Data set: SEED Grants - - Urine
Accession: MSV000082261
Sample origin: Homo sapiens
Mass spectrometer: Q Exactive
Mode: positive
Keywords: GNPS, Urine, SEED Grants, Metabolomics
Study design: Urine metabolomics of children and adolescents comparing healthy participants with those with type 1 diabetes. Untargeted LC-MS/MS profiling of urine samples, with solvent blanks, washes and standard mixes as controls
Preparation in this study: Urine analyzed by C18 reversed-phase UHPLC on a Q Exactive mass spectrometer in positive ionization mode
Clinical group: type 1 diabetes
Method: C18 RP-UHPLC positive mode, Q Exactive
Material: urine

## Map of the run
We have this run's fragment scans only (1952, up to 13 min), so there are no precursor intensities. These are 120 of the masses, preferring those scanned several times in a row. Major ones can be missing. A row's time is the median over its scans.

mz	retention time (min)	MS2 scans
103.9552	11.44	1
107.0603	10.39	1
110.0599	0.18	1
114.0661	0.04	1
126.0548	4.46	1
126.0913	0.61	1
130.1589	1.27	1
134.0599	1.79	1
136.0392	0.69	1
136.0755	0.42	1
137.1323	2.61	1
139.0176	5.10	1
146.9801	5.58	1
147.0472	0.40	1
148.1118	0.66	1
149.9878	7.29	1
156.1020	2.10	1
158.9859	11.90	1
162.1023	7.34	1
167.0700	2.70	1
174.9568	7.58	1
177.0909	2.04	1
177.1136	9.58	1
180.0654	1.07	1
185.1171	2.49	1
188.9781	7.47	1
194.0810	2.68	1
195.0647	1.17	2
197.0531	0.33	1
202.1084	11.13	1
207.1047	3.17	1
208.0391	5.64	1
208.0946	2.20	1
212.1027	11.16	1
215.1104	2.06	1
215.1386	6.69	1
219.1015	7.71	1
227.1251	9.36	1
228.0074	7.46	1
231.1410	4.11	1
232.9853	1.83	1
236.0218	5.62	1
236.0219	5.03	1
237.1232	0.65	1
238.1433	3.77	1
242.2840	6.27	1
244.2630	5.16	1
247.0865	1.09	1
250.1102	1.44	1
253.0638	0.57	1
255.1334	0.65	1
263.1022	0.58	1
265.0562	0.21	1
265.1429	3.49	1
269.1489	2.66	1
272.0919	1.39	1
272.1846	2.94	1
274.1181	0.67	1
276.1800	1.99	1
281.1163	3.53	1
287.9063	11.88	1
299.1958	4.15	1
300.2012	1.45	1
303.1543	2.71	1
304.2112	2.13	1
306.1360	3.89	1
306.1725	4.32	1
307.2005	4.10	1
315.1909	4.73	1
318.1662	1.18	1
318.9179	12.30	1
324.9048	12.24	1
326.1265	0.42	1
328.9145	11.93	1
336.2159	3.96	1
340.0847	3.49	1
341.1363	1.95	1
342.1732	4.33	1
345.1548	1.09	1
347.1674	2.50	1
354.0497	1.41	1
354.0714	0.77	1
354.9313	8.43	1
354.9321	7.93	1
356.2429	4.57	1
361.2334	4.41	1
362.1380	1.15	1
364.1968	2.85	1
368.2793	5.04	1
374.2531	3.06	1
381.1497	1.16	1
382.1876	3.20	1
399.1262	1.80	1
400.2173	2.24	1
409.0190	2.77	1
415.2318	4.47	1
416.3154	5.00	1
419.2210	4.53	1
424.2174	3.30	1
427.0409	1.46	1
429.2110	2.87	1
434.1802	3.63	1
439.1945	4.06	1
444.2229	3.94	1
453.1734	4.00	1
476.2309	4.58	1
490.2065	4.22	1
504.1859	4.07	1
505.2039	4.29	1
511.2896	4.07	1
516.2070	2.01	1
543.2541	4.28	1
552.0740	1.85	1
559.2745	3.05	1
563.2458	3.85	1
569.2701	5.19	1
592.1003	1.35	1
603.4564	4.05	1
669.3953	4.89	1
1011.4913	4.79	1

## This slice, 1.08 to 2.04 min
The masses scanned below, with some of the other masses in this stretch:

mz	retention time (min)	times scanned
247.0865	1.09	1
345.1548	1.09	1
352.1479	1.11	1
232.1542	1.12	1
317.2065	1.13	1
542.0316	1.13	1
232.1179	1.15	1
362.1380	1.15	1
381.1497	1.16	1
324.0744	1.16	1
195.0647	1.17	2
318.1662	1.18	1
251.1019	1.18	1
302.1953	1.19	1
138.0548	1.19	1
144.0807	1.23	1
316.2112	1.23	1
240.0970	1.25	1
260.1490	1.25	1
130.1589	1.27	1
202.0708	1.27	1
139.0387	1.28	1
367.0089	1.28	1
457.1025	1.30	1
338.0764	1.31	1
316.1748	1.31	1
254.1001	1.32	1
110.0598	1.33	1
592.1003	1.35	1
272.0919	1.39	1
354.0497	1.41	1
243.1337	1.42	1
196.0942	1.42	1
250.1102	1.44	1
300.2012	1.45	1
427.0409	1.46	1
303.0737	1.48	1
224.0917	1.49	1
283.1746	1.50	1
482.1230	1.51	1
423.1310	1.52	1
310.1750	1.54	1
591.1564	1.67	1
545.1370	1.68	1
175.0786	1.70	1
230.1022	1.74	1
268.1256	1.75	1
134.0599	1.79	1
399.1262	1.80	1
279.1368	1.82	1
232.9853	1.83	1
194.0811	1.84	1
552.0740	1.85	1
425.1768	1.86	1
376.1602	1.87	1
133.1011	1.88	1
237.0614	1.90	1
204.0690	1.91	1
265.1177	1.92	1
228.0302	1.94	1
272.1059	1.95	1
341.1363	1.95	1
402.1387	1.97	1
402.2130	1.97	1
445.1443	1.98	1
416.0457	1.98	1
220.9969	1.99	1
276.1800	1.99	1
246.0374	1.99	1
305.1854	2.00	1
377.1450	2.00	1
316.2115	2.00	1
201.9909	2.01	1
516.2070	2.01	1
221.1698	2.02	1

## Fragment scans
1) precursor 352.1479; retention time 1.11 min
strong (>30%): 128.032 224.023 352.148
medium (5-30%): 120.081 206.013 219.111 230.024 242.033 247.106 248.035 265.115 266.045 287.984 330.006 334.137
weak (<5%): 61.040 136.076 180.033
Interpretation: Composition C14H23N3NaO6+; not identified further. This ion alone may not settle the call.
Assigned peaks:
m/z 352.148 C14H23N3NaO6+ (precursor)
m/z 334.137 C14H21N3NaO5+ (H2O lost)
m/z 265.115 C11H18N2NaO4+ (C3H5NO2 lost)
m/z 247.106 C11H16N2NaO3+
m/z 219.111 C10H16N2NaO2+
m/z 136.076 C8H10NO+
m/z 128.032 C3H7NNaO3+
m/z 120.081 C8H10N+

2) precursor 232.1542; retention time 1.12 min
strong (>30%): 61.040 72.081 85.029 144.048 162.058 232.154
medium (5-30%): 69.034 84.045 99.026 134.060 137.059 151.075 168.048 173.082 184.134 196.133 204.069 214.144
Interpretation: Lipid: CAR 4:0 (C11H21NO4, [M+H]+).
Assigned peaks:
m/z 232.154 C11H22NO4+ (precursor)
m/z 214.144 C11H20NO3+ (H2O lost)
m/z 196.133 C11H18NO2+ (2 H2O lost)
m/z 184.134 C10H18NO2+ (CH4O2 lost)
m/z 151.075 C9H11O2+
m/z 137.059 C8H9O2+
m/z 134.060 C8H8NO+
m/z 85.029 C4H5O2+
m/z 84.045 C4H6NO+
m/z 72.081 C4H10N+
m/z 69.034 C4H5O+

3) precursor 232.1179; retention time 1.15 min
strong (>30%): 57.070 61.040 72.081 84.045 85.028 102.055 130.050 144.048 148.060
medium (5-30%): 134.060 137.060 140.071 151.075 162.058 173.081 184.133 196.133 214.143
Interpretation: Likely formula C10H17NO5 ([M+H]+, ion C10H18NO5+).
Assigned peaks:
m/z 173.081 C8H13O4+ (C2H5NO lost)
m/z 151.075 C9H11O2+
m/z 148.060 C5H10NO4+ (C5H8O lost)
m/z 140.071 C7H10NO2+ (C3H8O3 lost)
m/z 137.060 C8H9O2+
m/z 134.060 C8H8NO+
m/z 130.050 C5H8NO3+
m/z 102.055 C4H8NO2+
m/z 85.028 C4H5O2+
m/z 84.045 C4H6NO+
m/z 72.081 C4H10N+
m/z 57.070 C4H9+
Structure candidates for C10H17NO5 [M+H]+, most likely first:
CC(C)CC(=O)NC(CCC(=O)O)C(=O)O (0.19)
2-(2-methylbutanoylamino)pentanedioic acid, CCC(C)C(=O)NC(CCC(=O)O)C(=O)O (0.10)
not listed (0.71)

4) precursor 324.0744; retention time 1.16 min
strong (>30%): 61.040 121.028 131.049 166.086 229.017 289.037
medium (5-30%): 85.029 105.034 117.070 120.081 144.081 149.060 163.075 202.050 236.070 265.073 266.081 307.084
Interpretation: Ion formula probably C11H18NO8S+. A better scan would help confirm this.
Assigned peaks:
m/z 289.037 C11H13O7S+ (H2O + NH3 lost)
m/z 229.017 C9H9O5S+
m/z 166.086 C9H12NO2+
m/z 163.075 C10H11O2+
m/z 149.060 C9H9O2+
m/z 131.049 C9H7O+
m/z 121.028 C7H5O2+
m/z 117.070 C9H9+
m/z 105.034 C7H5O+
m/z 85.029 C4H5O2+

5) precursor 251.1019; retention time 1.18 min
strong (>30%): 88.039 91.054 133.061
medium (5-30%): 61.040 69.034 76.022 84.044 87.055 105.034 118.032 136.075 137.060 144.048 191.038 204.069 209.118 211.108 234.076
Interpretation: Likely formula C12H14N2O4 ([M+H]+, ion C12H15N2O4+).
Assigned peaks:
m/z 234.076 C12H12NO4+ (NH3 lost)
m/z 137.060 C8H9O2+
m/z 136.075 C8H10NO+
m/z 133.061 C4H9N2O3+
m/z 105.034 C7H5O+
m/z 91.054 C7H7+
m/z 88.039 C3H6NO2+
m/z 87.055 C3H7N2O+
m/z 84.044 C4H6NO+
m/z 69.034 C4H5O+
Structure candidates for C12H14N2O4 [M+H]+, most likely first:
4-amino-4-oxo-2-[(2-phenylacetyl)amino]butanoic acid, NC(=O)CC(NC(=O)Cc1ccccc1)C(=O)O (0.47)
2-amino-4-oxo-4-[(2-phenylacetyl)amino]butanoic acid, NC(CC(=O)NC(=O)Cc1ccccc1)C(=O)O (0.04)
not listed (0.49)

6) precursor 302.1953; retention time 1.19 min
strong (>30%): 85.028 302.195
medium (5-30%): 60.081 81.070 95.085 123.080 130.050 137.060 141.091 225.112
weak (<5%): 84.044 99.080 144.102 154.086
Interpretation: Fragments are those of a acylcarnitine. Mass fits CAR 8:1;O, C15H27NO5, as [M+H]+.
Assigned peaks:
m/z 302.195 C15H28NO5+ (precursor)
m/z 225.112 C12H17O4+
m/z 141.091 C8H13O2+
m/z 137.060 C8H9O2+
m/z 130.050 C5H8NO3+
m/z 123.080 C8H11O+
m/z 99.080 C6H11O+
m/z 95.085 C7H11+
m/z 85.028 C4H5O2+
m/z 84.044 C4H6NO+
m/z 81.070 C6H9+
m/z 60.081 C3H10N+

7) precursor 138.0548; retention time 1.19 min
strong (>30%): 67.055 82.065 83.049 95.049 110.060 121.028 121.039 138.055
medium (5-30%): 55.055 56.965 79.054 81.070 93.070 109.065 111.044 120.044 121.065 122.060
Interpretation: Composition C7H8NO2+; not identified further.
Assigned peaks:
m/z 138.055 C7H8NO2+ (precursor)
m/z 121.028 C7H5O2+ (NH3 lost)
m/z 120.044 C7H6NO+ (H2O lost)
m/z 111.044 C6H7O2+ (HCN lost)
m/z 110.060 C6H8NO+ (CO lost)
m/z 95.049 C6H7O+ (HNCO lost)
m/z 83.049 C5H7O+ (C2HNO lost)
m/z 82.065 C5H8N+ (C2O2 lost)
m/z 79.054 C6H7+ (CHNO2 lost)
m/z 67.055 C5H7+ (C2HNO2 lost)
m/z 55.055 C4H7+ (C3HNO2 lost)

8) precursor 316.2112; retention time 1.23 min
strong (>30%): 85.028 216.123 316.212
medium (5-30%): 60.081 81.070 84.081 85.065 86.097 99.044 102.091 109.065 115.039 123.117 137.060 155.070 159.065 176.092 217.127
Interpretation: Fragments are those of a acylcarnitine. Mass fits CAR 9:1;O, C16H29NO5, as [M+H]+. The places of the oxygens and of any double bond are not determined.
Assigned peaks:
m/z 316.212 C16H30NO5+ (precursor)
m/z 216.123 C10H18NO4+
m/z 176.092 C7H14NO4+
m/z 159.065 C7H11O4+
m/z 155.070 C8H11O3+
m/z 137.060 C8H9O2+
m/z 123.117 C9H15+
m/z 115.039 C5H7O3+
m/z 109.065 C7H9O+
m/z 102.091 C5H12NO+
m/z 99.044 C5H7O2+
m/z 86.097 C5H12N+
m/z 85.065 C5H9O+
m/z 85.028 C4H5O2+
m/z 84.081 C5H10N+
m/z 81.070 C6H9+
m/z 60.081 C3H10N+

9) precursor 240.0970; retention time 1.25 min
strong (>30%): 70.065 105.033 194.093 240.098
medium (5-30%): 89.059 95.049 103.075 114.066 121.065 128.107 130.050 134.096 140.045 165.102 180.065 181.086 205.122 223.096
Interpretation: Composition C10H14N3O4+; not identified further.
Assigned peaks:
m/z 240.098 C10H14N3O4+ (precursor)
m/z 194.093 C9H12N3O2+ (CH2O2 lost)
m/z 180.065 C9H10NO3+ (CH4N2O lost)
m/z 165.102 C9H13N2O+ (CHNO3 lost)
m/z 140.045 C5H6N3O2+
m/z 134.096 C9H12N+
m/z 130.050 C5H8NO3+
m/z 128.107 C7H14NO+
m/z 121.065 C8H9O+
m/z 114.066 C4H8N3O+
m/z 105.033 C7H5O+
m/z 103.075 C5H11O2+
m/z 95.049 C6H7O+
m/z 89.059 C4H9O2+
m/z 70.065 C4H8N+

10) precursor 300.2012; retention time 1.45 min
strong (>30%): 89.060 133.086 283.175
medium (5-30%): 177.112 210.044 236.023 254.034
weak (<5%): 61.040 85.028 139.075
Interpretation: Likely Hexaethylene glycol, OCCOCCOCCOCCOCCOCCO (C12H26O7, [M+NH4]+).
Assigned peaks:
m/z 283.175 C12H27O7+ (NH3 lost)
m/z 139.075 C8H11O2+
m/z 133.086 C6H13O3+ (*CCOCCOCCO)
m/z 89.060 C4H9O2+ (*CCOCCO)
Structure candidates for C12H26O7 [M+NH4]+, most likely first:
Hexaethylene glycol, OCCOCCOCCOCCOCCOCCO (0.74)
not listed (0.26)

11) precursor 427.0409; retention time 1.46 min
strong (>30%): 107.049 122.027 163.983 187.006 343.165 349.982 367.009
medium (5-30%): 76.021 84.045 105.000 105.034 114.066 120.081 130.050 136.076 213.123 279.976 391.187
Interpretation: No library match. Ranked ion formulas (unconfirmed): C20H15N2O5S2+ 0.45. By mass alone: 136.076 C8H10NO+, 130.050 C5H8NO3+, 120.081 C8H10N+, 114.066 C4H8N3O+, 107.049 C7H7O+, 84.045 C4H6NO+.

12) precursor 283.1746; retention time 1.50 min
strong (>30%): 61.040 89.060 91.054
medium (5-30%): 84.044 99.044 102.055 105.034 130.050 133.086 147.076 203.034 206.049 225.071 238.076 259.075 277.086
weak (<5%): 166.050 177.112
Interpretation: Appears at about the same time as scan 10, and together they fit one molecule, C12H26O7, as [M+NH4]+ there and [M+H]+ here. Tentatively Hexaethylene glycol, OCCOCCOCCOCCOCCOCCO (C12H26O7, [M+H]+).
Assigned peaks:
m/z 177.112 C8H17O4+
m/z 133.086 C6H13O3+
m/z 105.034 C7H5O+
m/z 99.044 C5H7O2+
m/z 91.054 C7H7+
m/z 89.060 C4H9O2+
Structure candidates for C12H26O7 [M+H]+, most likely first:
Hexaethylene glycol, OCCOCCOCCOCCOCCOCCO (0.58)
OCCOCCOCCOCCOCCC(O)CO (0.05)
COCC(COCC(COC)OCCO)OCCO (0.04)
COC(COCCOCCOCC(OC)OC)OC (0.04)
not listed (0.29)

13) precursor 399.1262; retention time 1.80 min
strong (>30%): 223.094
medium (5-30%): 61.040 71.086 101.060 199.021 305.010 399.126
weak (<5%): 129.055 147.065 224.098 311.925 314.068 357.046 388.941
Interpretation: Likely formula C16H24O10 ([M+Na]+, ion C16H24NaO10+).
Assigned peaks:
m/z 399.126 C16H24NaO10+ (precursor)
m/z 223.094 C10H16NaO4+
m/z 199.021 C6H8NaO6+
m/z 129.055 C6H9O3+
m/z 101.060 C5H9O2+
m/z 71.086 C5H11+

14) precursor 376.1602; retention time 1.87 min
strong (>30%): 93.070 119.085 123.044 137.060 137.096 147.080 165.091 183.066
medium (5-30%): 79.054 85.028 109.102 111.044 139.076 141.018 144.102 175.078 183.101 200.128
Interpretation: Likely formula C16H22O9 ([M+NH4]+, ion C16H26NO9+).
Assigned peaks:
m/z 200.128 C10H18NO3+
m/z 183.101 C10H15O3+
m/z 183.066 C9H11O4+
m/z 165.091 C10H13O2+
m/z 147.080 C10H11O+
m/z 141.018 C6H5O4+
m/z 139.076 C8H11O2+
m/z 137.096 C9H13O+
m/z 137.060 C8H9O2+
m/z 123.044 C7H7O2+
m/z 119.085 C9H11+
m/z 111.044 C6H7O2+
m/z 109.102 C8H13+
m/z 93.070 C7H9+
m/z 85.028 C4H5O2+
m/z 79.054 C6H7+

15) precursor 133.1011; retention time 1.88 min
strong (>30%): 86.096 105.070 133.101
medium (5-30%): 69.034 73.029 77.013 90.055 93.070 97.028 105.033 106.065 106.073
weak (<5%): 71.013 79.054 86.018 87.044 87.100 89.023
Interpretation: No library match. No confident formula. Neutral losses: C2H4 to 105.070. By mass alone: 105.070 C8H9+, 93.070 C7H9+.

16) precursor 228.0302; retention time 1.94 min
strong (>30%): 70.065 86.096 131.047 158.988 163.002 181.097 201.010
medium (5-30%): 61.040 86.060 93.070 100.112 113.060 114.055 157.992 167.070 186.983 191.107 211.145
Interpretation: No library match. No confident formula.

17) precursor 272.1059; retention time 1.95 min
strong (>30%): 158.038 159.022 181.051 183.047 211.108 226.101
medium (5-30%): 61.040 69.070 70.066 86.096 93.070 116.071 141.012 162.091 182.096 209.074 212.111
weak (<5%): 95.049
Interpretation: Likely formula C11H17N3O3S ([M+H]+, ion C11H18N3O3S+).
Assigned peaks:
m/z 226.101 C10H16N3OS+ (CH2O2 lost)
m/z 211.108 C10H15N2O3+ (CH3NS lost)
m/z 209.074 C10H13N2OS+ (CH5NO2 lost)
m/z 183.047 C9H11O2S+ (C2H7N3O lost)
m/z 162.091 C10H12NO+
m/z 159.022 C5H7N2O2S+
m/z 158.038 C5H8N3OS+
m/z 141.012 C5H5N2OS+
m/z 116.071 C5H10NO2+
m/z 95.049 C6H7O+
m/z 93.070 C7H9+
m/z 86.096 C5H12N+
m/z 70.066 C4H8N+
m/z 69.070 C5H9+
Structure candidates for C11H17N3O3S [M+H]+, most likely first:
CCC(C)C(NC(=O)c1csc(CN)n1)C(=O)O (0.21)
not listed (0.79)

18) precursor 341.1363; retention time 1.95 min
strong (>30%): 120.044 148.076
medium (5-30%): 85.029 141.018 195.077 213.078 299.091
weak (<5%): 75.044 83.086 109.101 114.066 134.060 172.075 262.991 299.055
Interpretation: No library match. Ranked ion formulas (unconfirmed): C12H25N2O7S+ 0.18. By mass alone: 85.029 C4H5O2+.

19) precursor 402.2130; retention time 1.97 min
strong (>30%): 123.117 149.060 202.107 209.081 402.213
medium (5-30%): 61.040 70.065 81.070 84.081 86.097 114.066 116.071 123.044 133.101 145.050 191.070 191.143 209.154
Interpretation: Ion formula probably C19H32NO8+. A better scan would help confirm this.
Assigned peaks:
m/z 402.213 C19H32NO8+ (precursor)
m/z 209.154 C13H21O2+
m/z 209.081 C11H13O4+
m/z 202.107 C9H16NO4+
m/z 191.143 C13H19O+
m/z 191.070 C11H11O3+
m/z 149.060 C9H9O2+
m/z 145.050 C6H9O4+
m/z 133.101 C10H13+
m/z 123.117 C9H15+
m/z 123.044 C7H7O2+
m/z 116.071 C5H10NO2+
m/z 86.097 C5H12N+
m/z 84.081 C5H10N+
m/z 81.070 C6H9+
m/z 70.065 C4H8N+
Structure candidates for C19H31NO8 [M+H]+, most likely first:
CC1(C)CC(OC(=O)CCC(=O)O)CC(C)(C)N1CCOC(=O)CCC(=O)O (in silico) (0.12)
not listed (0.88)

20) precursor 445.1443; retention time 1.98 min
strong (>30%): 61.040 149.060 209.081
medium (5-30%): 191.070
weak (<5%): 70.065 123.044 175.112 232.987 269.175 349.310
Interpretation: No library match. Ranked ion formulas (unconfirmed): C18H25N2O11+ 0.84. Top candidate: [M+H]+ of C18H24N2O11. Assuming C18H25N2O11+: fragment formulas: 269.175 C15H25O4+, 209.081 C11H13O4+, 191.070 C11H11O3+, 175.112 C12H15O+, 149.060 C9H9O2+.

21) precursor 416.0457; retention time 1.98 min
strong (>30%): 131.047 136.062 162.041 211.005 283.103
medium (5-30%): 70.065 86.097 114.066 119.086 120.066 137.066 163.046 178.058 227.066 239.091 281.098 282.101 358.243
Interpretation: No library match. No confident formula. By mass alone: 136.062 C5H6N5+, 120.066 C4H10NO3+, 119.086 C9H11+, 114.066 C4H8N3O+, 86.097 C5H12N+, 70.065 C4H8N+. Possible markers: 136.062 (protonated adenine).

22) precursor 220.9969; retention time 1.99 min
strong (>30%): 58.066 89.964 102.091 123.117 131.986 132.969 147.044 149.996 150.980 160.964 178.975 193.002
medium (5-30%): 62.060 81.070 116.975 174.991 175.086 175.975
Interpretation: Probably not a sample metabolite as such: iron adduct ion, FeC3H9N4O4+.

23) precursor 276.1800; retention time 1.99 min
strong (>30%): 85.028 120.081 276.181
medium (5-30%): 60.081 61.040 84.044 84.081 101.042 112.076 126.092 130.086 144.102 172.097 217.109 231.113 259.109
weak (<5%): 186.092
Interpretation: Ion formula probably C13H26NO5+.
Assigned peaks:
m/z 276.181 C13H26NO5+ (precursor)
m/z 172.097 C8H14NO3+
m/z 144.102 C7H14NO2+
m/z 130.086 C6H12NO2+
m/z 120.081 C8H10N+
m/z 112.076 C6H10NO+
m/z 85.028 C4H5O2+
m/z 84.081 C5H10N+
m/z 84.044 C4H6NO+
m/z 60.081 C3H10N+

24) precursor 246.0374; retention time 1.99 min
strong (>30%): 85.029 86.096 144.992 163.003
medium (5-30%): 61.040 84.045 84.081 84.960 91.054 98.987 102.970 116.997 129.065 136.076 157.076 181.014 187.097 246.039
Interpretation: Probably not a sample metabolite as such: calcium adduct ion, CaC4H13N3O5Na+.

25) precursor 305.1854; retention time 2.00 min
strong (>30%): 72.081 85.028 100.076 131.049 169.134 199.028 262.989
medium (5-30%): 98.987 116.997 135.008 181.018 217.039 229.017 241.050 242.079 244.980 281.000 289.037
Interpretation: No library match. Ranked ion formulas (unconfirmed): C17H25N2O3+ 0.27. By mass alone: 169.134 C9H17N2O+, 100.076 C5H10NO+, 85.028 C4H5O2+, 72.081 C4H10N+.

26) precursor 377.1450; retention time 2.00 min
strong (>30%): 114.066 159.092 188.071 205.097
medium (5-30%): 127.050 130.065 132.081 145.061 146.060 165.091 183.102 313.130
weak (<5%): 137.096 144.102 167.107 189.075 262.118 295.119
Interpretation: [M+H]+ of C17H20N4O6; probably NC(CC(=O)O)C(=O)NCC(=O)NC(Cc1c[nH]c2ccccc12)C(=O)O or a near isomer.
Assigned peaks:
m/z 313.130 C16H17N4O3+ (CH2O2 + H2O lost)
m/z 295.119 C16H15N4O2+
m/z 262.118 C13H16N3O3+
m/z 205.097 C11H13N2O2+
m/z 188.071 C11H10NO2+
m/z 183.102 C10H15O3+
m/z 167.107 C10H15O2+
m/z 165.091 C10H13O2+
m/z 159.092 C10H11N2+
m/z 146.060 C9H8NO+
m/z 145.061 C5H9N2O3+
m/z 144.102 C7H14NO2+
m/z 137.096 C9H13O+
m/z 132.081 C9H10N+
m/z 130.065 C9H8N+
m/z 127.050 C5H7N2O2+
m/z 114.066 C4H8N3O+

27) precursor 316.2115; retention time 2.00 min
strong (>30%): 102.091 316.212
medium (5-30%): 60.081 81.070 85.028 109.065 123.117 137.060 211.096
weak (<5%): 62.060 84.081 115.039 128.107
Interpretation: Likely formula C16H29NO5 ([M+H]+, ion C16H30NO5+).
Assigned peaks:
m/z 316.212 C16H30NO5+ (precursor)
m/z 137.060 C8H9O2+
m/z 123.117 C9H15+
m/z 115.039 C5H7O3+
m/z 109.065 C7H9O+
m/z 102.091 C5H12NO+
m/z 85.028 C4H5O2+
m/z 81.070 C6H9+
m/z 62.060 C2H8NO+
m/z 60.081 C3H10N+
Structure candidates for C16H29NO5 [M+H]+, most likely first:
CC1(C)CC(OC(=O)CCCC(=O)O)CC(C)(C)N1CCO (in silico) (0.05)
COC(=O)CCC(=O)OCCN1C(C)(C)CC(O)CC1(C)C (0.03)
COC(=O)CCC(=O)OC1CC(C)(C)N(CCO)C(C)(C)C1 (in silico) (0.03)
not listed (0.89)

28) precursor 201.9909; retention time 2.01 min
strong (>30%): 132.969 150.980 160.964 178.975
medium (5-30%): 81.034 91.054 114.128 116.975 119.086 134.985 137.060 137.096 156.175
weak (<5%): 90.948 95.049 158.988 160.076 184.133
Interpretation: Likely inorganic or metal-containing ion.

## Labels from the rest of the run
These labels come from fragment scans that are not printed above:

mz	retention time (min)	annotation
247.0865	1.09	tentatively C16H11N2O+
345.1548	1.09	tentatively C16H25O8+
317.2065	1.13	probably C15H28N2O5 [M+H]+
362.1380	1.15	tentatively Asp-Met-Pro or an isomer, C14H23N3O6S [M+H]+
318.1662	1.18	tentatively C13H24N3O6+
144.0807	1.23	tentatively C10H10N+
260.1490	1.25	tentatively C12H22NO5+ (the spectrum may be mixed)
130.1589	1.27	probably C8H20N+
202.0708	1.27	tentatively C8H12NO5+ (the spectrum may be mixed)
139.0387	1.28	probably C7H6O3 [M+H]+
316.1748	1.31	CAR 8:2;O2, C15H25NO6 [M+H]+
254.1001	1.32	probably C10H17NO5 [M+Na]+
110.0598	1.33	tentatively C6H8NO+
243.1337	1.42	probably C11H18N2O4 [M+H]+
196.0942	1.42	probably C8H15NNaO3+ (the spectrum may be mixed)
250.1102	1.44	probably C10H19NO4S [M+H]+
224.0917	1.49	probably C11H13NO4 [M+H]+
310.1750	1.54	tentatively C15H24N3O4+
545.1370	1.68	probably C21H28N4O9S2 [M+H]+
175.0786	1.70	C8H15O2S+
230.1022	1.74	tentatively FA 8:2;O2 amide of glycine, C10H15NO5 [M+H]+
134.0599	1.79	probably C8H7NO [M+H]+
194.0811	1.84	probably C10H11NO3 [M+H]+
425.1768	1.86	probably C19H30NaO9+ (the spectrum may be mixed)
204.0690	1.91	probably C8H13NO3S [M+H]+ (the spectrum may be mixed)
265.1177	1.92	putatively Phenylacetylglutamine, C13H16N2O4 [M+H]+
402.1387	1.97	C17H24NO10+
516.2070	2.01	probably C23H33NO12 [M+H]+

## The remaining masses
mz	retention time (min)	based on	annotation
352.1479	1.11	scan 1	probably C14H23N3NaO6+
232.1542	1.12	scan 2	CAR 4:0, C11H21NO4 [M+H]+
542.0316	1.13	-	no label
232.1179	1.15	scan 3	probably C10H17NO5 [M+H]+
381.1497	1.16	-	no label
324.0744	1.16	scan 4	tentatively C11H18NO8S+
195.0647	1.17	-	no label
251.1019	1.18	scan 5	probably C12H14N2O4 [M+H]+
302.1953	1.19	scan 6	CAR 8:1;O, C15H27NO5 [M+H]+
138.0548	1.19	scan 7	C7H8NO2+
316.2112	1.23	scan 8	CAR 9:1;O, C16H29NO5 [M+H]+
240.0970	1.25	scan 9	C10H14N3O4+
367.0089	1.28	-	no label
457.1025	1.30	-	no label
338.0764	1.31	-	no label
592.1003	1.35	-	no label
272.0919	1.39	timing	probably [M+Na]+ of the molecule that gives 250.1102 (C10H19NO4S)
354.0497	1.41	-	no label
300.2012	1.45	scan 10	likely Hexaethylene glycol, C12H26O7 [M+NH4]+, usually a lab contaminant
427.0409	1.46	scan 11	no label
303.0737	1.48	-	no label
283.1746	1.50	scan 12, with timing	probably [M+H]+ of the molecule that gives 300.2012 (likely Hexaethylene glycol), usually a lab contaminant
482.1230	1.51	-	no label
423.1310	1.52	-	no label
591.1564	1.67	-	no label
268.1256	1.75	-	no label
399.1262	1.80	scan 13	probably C16H24O10 [M+Na]+
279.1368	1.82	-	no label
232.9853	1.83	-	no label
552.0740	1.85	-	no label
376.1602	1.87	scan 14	probably C16H22O9 [M+NH4]+
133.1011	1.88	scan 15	no label
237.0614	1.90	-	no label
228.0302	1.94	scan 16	no label
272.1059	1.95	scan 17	probably C11H17N3O3S [M+H]+
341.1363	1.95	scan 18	no label
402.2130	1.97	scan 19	tentatively C19H32NO8+
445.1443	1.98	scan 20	no label
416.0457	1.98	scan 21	no label
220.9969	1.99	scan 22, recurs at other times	probably an iron adduct ion (perhaps background, or a peak's tail)
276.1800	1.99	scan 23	tentatively C13H26NO5+
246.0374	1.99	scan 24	probably a calcium adduct ion
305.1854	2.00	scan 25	no label
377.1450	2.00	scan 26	likely NC(CC(=O)O)C(=O)NCC(=O)NC(Cc1c[nH]c2ccccc12)C(=O)O or an isomer, C17H20N4O6 [M+H]+
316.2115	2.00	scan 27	probably C16H29NO5 [M+H]+
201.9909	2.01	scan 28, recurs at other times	probably an inorganic or metal-containing ion (perhaps background, or a peak's tail)
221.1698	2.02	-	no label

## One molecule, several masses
- At 1.44 min, 2 masses probably come from one molecule, C10H19NO4S: 250.1102 [M+H]+ and 272.0919 [M+Na]+.
- At 1.45 min, 2 masses probably come from one molecule, likely Hexaethylene glycol (C12H26O7), usually a lab contaminant: 300.2012 [M+NH4]+ and 283.1746 [M+H]+.